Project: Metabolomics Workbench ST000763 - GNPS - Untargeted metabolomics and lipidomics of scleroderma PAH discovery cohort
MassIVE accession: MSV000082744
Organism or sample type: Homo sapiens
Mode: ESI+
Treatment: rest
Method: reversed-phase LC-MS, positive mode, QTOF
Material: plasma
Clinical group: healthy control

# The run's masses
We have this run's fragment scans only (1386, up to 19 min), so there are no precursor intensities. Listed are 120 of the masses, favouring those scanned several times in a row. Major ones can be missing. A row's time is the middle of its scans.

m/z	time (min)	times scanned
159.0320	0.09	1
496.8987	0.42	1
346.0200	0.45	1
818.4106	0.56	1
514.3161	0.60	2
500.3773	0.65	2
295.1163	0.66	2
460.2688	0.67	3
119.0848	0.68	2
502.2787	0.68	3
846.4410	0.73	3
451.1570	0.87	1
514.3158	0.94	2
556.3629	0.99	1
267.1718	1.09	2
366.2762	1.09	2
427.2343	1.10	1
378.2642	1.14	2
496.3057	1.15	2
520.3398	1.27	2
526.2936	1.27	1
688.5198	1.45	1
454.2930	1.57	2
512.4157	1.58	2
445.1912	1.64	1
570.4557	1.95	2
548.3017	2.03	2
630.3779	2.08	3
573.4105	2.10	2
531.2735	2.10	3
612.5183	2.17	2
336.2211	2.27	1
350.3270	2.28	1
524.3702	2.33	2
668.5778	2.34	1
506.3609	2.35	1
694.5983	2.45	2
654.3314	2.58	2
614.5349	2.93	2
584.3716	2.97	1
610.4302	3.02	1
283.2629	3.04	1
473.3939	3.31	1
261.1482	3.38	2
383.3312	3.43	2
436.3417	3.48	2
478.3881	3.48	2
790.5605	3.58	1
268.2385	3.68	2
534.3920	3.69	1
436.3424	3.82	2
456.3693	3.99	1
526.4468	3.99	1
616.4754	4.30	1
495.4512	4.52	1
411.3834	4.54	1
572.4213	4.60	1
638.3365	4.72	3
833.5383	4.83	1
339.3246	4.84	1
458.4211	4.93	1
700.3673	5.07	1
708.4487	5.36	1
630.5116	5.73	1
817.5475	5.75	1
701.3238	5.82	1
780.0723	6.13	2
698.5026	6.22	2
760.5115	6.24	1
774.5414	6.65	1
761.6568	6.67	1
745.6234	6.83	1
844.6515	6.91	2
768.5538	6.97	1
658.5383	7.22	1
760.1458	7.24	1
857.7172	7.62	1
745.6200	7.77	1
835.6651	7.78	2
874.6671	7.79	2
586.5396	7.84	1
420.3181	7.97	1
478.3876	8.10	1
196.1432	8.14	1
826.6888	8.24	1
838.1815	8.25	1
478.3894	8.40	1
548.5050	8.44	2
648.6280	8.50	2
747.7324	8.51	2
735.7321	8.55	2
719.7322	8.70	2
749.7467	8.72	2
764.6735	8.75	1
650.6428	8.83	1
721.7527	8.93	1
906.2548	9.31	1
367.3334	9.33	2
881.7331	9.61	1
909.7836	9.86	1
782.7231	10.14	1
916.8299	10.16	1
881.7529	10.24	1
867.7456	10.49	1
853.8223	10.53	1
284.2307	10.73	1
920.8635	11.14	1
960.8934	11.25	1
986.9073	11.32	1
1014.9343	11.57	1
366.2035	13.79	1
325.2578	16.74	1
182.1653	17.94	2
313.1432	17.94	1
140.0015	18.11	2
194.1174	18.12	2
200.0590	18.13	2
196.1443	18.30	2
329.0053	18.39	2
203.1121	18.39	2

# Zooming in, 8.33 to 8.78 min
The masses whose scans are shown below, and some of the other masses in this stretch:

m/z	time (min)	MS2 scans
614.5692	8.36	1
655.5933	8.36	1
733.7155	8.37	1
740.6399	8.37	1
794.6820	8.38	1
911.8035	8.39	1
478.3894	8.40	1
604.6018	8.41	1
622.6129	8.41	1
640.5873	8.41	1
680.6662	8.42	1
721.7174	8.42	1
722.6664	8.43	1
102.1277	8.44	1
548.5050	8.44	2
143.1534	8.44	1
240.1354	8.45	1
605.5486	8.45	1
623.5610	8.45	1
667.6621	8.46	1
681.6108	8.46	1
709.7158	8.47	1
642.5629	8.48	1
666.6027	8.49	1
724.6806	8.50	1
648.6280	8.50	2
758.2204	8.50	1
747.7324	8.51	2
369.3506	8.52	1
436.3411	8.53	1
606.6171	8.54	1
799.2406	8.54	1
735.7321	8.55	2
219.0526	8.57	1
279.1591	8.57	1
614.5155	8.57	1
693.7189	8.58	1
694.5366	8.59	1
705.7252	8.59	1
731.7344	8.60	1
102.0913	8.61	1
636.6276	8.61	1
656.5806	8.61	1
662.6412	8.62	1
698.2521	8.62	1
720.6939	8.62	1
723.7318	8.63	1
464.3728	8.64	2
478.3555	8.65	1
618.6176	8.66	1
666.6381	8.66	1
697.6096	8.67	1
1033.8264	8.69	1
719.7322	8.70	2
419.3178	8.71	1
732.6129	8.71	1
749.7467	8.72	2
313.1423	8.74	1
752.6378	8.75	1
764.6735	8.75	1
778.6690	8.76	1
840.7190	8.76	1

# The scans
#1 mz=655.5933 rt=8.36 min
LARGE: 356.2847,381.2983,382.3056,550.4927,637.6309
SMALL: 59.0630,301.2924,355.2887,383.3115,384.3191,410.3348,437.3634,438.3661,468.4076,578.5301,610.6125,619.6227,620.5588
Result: Tentative composition C39H79N2O5+. This ion alone may not settle the call.

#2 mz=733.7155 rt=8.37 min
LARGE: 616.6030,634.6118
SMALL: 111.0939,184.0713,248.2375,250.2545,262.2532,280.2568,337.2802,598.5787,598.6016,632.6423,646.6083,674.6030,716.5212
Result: Candidate ion formulas, none certain: C47H93N2O3+ 0.20.

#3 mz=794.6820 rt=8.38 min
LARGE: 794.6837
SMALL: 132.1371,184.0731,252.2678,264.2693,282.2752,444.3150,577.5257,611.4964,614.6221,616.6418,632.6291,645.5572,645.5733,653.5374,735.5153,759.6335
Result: Losses from the precursor: C6H10O5 to 632.6291, C6H12O6 to 614.6221.

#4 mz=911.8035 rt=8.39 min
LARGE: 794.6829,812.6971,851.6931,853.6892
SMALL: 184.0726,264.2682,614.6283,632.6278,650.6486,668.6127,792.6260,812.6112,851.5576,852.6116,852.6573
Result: Tentative composition C54H107N2O8+.

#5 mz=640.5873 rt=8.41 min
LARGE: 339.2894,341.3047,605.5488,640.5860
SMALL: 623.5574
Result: Fragments are those of a diacylglycerol. Mass fits DG 18:0_18:1, C39H74O5, as [M+NH4]+.
Peak assignments:
- m/z 339.2894 C21H39O3+
- m/z 341.3047 C21H41O3+
- m/z 605.5488 C39H73O4+ (H2O + NH3 lost)
- m/z 640.5860 precursor

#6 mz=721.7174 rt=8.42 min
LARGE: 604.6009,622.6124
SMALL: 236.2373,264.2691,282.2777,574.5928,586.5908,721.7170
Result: Candidate ion formulas, none certain: C46H93N2O3+ 0.36.

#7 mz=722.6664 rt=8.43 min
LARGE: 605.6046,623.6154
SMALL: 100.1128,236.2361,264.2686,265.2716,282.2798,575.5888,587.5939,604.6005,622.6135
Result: Tentative composition C45H88NO5+.
Peak assignments:
- m/z 100.1128 C6H14N+
- m/z 264.2686 C18H34N+
- m/z 604.6005 C40H78NO2+
- m/z 605.6046 C44H77+
- m/z 622.6135 C40H80NO3+
- m/z 623.6154 C44H79O+

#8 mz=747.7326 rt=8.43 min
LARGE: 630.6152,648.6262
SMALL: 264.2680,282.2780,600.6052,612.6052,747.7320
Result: A weak lead: Cer 48:3;O2, C48H91NO3, [M+NH4]+.
Peak assignments:
- m/z 264.2680 C18H34N+
- m/z 630.6152 C42H80NO2+
- m/z 648.6262 C42H82NO3+ (C6H13N lost)
- m/z 747.7320 precursor

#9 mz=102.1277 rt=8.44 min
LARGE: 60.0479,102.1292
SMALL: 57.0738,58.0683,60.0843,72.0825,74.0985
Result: Tentative composition C6H16N+.

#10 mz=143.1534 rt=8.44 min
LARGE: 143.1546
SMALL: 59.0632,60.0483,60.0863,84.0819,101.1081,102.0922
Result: C8H19N2+; most likely C8H18N2 as [M+H]+. No structure assigned.

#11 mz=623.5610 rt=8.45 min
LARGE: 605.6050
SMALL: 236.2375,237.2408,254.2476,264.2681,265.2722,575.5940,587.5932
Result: Elutes with scan 5, and together they fit one molecule, C39H74O5, as [M+NH4]+ there and [M+H]+ here. That would make the ion C39H75O5+.

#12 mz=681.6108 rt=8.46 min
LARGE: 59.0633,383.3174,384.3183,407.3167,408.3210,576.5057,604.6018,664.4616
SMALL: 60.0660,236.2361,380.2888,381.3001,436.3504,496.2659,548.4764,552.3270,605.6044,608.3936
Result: Tentative composition C41H81N2O5+. This ion alone may not settle the call.

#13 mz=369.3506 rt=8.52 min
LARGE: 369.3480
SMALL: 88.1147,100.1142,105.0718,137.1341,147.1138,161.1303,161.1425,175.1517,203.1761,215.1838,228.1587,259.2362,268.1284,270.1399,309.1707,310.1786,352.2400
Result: Unassigned.

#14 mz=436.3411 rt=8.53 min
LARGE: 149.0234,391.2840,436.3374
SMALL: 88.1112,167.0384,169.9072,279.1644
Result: Losses from the precursor: C2H7N to 391.2840. By mass alone: 88.1112 C5H14N+.

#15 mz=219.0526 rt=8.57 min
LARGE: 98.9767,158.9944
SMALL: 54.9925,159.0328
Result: Likely metal adduct ion.

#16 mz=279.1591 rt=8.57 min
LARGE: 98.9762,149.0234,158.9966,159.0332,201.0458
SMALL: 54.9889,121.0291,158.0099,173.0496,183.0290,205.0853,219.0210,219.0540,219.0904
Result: Tentative composition C16H23O4+. Possibly formed in the source. Much of the strong signal is not assigned to this ion.

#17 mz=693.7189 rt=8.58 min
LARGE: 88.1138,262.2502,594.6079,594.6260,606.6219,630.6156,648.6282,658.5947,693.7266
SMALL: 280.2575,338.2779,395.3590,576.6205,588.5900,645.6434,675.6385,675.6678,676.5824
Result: Likely inorganic or metal-containing ion.

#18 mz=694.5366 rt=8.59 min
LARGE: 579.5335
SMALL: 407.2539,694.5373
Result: Ion formula C37H77NO8P+; adduct and structure open.

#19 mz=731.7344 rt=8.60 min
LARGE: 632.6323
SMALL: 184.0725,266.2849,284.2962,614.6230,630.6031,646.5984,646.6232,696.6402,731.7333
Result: Candidate ion formulas, none certain: C48H95N2O2+ 0.20.

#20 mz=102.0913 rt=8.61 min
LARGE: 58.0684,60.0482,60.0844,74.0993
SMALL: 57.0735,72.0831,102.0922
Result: Tentative composition C5H12NO+.

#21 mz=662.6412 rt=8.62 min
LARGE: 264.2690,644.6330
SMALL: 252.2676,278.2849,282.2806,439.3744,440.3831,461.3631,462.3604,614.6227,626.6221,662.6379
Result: A weak lead: Cer 43:2;O2, C43H83NO3, [M+H]+.
Peak assignments:
- m/z 264.2690 C18H34N+
- m/z 278.2849 C19H36N+
- m/z 626.6221 C43H80NO+ (2 H2O lost)
- m/z 644.6330 C43H82NO2+ (H2O lost)
- m/z 662.6379 precursor

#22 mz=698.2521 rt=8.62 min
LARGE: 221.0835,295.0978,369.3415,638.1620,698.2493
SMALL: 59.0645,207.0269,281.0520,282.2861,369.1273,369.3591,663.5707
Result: Likely siloxane background ion. This scan alone may not settle the call.

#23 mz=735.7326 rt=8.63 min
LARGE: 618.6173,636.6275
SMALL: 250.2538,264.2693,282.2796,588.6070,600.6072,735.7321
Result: A weak lead: Cer 47:2;O2, C47H91NO3, [M+NH4]+.
Peak assignments:
- m/z 264.2693 C18H34N+
- m/z 618.6173 C41H80NO2+
- m/z 636.6275 C41H82NO3+ (C6H13N lost)
- m/z 735.7321 precursor

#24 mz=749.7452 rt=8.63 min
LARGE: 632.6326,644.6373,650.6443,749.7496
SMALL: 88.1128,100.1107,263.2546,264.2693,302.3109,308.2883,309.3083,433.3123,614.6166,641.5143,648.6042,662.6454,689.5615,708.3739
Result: Likely the lipid Cer 48:2;O2 (C48H93NO3, [M+NH4]+). This scan alone may not settle the call.
Peak assignments:
- m/z 88.1128 C5H14N+
- m/z 264.2693 C18H34N+
- m/z 632.6326 C42H82NO2+
- m/z 650.6443 C42H84NO3+ (C6H13N lost)
- m/z 662.6454 C43H84NO3+ (C5H13N lost)
- m/z 749.7496 precursor

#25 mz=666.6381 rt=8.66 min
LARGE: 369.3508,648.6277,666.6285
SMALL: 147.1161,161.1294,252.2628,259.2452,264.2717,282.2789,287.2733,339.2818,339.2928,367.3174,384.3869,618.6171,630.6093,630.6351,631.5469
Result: Losses from the precursor: H2O to 648.6277. Candidate ion formulas, none certain: C42H84NO4+ 0.85. If right, neutral C42H83NO4, [M+H]+. If C42H84NO4+: assigned ions: 648.6277 C42H82NO3+, 618.6171 C41H80NO2+, 282.2789 C18H36NO+.

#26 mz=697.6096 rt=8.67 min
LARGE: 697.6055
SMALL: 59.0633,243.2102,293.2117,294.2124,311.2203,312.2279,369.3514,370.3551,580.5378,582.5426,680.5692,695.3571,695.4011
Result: Likely inorganic or metal-containing ion. This scan alone may not settle the call.

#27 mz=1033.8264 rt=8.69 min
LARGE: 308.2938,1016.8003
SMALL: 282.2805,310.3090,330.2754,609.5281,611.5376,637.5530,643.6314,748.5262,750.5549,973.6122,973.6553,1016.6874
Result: Tentative composition C61H114N2O8P+.
Structure candidates for C61H110NO8P [M+NH4]+, most likely first:
- 0.14 CCC=CCC=CCC=CCC=CCC=CCCCCCCCCCCCCCCCCCCCCCC(=O)OCC(O)COP(=O)(O)OCCNC(=O)CCCCCCCCCC=CCCCCCC
- 0.12 CCCCC=CCCCCCCCCCCCCOCC(COP(=O)(O)OCCNC(=O)CCCCCCCCCC=CCCCCCC)OC(=O)CCCC=CCC=CCC=CCC=CCCCCC
- 0.74 not listed
Peak assignments:
- m/z 282.2805 C18H36NO+
- m/z 308.2938 C20H38NO+
- m/z 310.3090 C20H40NO+
- m/z 748.5262 C43H75NO7P+
- m/z 1016.8003 C61H111NO8P+ (NH3 lost)

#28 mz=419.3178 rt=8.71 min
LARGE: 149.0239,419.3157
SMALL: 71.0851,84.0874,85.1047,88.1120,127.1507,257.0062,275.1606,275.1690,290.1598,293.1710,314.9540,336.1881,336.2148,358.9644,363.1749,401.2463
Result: Tentative composition C26H43O4+. This scan alone may not settle the call.

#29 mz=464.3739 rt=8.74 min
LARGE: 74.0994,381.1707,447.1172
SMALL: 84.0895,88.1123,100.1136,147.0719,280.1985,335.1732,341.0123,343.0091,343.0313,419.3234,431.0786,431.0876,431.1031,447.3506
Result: Losses from the precursor: NH3 to 447.3506. By mass alone: 88.1123 C5H14N+.

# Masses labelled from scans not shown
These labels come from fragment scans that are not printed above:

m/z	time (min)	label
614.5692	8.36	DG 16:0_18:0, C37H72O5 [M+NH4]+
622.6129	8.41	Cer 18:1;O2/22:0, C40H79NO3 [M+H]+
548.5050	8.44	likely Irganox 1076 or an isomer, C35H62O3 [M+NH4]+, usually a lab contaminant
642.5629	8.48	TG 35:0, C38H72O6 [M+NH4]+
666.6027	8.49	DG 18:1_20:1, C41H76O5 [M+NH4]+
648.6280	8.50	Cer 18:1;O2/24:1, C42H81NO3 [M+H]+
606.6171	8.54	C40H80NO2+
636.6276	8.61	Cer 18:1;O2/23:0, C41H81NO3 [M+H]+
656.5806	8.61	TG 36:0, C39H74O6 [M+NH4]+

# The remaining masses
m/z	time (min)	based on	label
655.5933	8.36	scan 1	tentatively C39H79N2O5+
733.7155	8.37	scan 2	unknown
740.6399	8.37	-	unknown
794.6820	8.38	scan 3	unknown
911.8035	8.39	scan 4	tentatively C54H107N2O8+
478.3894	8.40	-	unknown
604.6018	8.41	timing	probably [M+H-H2O]+ of the molecule that gives 622.6129 (Cer 18:1;O2/22:0)
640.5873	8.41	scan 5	DG 18:0_18:1, C39H74O5 [M+NH4]+
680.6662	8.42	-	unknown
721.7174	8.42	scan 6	unknown
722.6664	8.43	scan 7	tentatively C45H88NO5+
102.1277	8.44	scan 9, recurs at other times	tentatively C6H16N+ (perhaps background, or a peak's tail)
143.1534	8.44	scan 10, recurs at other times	probably C8H18N2 [M+H]+ (perhaps background, or a peak's tail)
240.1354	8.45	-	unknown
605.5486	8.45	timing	probably [M+H-H2O]+ of the molecule that gives 640.5873 (DG 18:0_18:1)
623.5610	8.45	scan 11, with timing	probably [M+H]+ of the molecule that gives 640.5873 (DG 18:0_18:1)
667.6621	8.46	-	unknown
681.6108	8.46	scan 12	tentatively C41H81N2O5+
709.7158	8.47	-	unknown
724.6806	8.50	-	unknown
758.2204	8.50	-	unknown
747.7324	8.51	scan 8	tentatively Cer 48:3;O2, C48H91NO3 [M+NH4]+
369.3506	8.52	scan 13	unknown
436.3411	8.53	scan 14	unknown
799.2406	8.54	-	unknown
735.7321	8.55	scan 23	tentatively Cer 47:2;O2, C47H91NO3 [M+NH4]+
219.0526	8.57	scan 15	probably a metal adduct ion
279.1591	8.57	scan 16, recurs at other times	tentatively C16H23O4+ (the spectrum may be mixed) (perhaps background, or a peak's tail)
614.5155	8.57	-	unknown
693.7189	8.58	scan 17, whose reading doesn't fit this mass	unknown
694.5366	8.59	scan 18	probably C37H77NO8P+
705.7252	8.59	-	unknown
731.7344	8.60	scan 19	unknown
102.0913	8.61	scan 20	tentatively C5H12NO+
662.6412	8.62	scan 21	tentatively Cer 43:2;O2, C43H83NO3 [M+H]+
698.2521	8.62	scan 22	probably a siloxane background ion
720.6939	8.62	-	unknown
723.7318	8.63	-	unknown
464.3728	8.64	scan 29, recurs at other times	unknown (perhaps background, or a peak's tail)
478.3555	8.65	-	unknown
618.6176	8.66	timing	probably [M+H-H2O]+ of the molecule that gives 636.6276 (Cer 18:1;O2/23:0)
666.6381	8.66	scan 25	unknown
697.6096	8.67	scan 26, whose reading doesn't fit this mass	unknown
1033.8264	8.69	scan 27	tentatively C61H114N2O8P+
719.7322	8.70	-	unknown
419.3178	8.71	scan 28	tentatively C26H43O4+
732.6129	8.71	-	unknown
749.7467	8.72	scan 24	likely Cer 48:2;O2, C48H93NO3 [M+NH4]+
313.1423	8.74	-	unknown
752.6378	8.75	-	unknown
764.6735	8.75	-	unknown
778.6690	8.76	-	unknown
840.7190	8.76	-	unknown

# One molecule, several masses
- At 8.41 min, 2 masses probably come from one molecule, Cer 18:1;O2/22:0 (C40H79NO3): 622.6129 [M+H]+ and 604.6018 [M+H-H2O]+.
- At 8.41 min, 3 masses probably come from one molecule, DG 18:0_18:1 (C39H74O5): 640.5873 [M+NH4]+, 623.5610 [M+H]+ and 605.5486 [M+H-H2O]+.
- At 8.61 min, 2 masses probably come from one molecule, Cer 18:1;O2/23:0 (C41H81NO3): 636.6276 [M+H]+ and 618.6176 [M+H-H2O]+.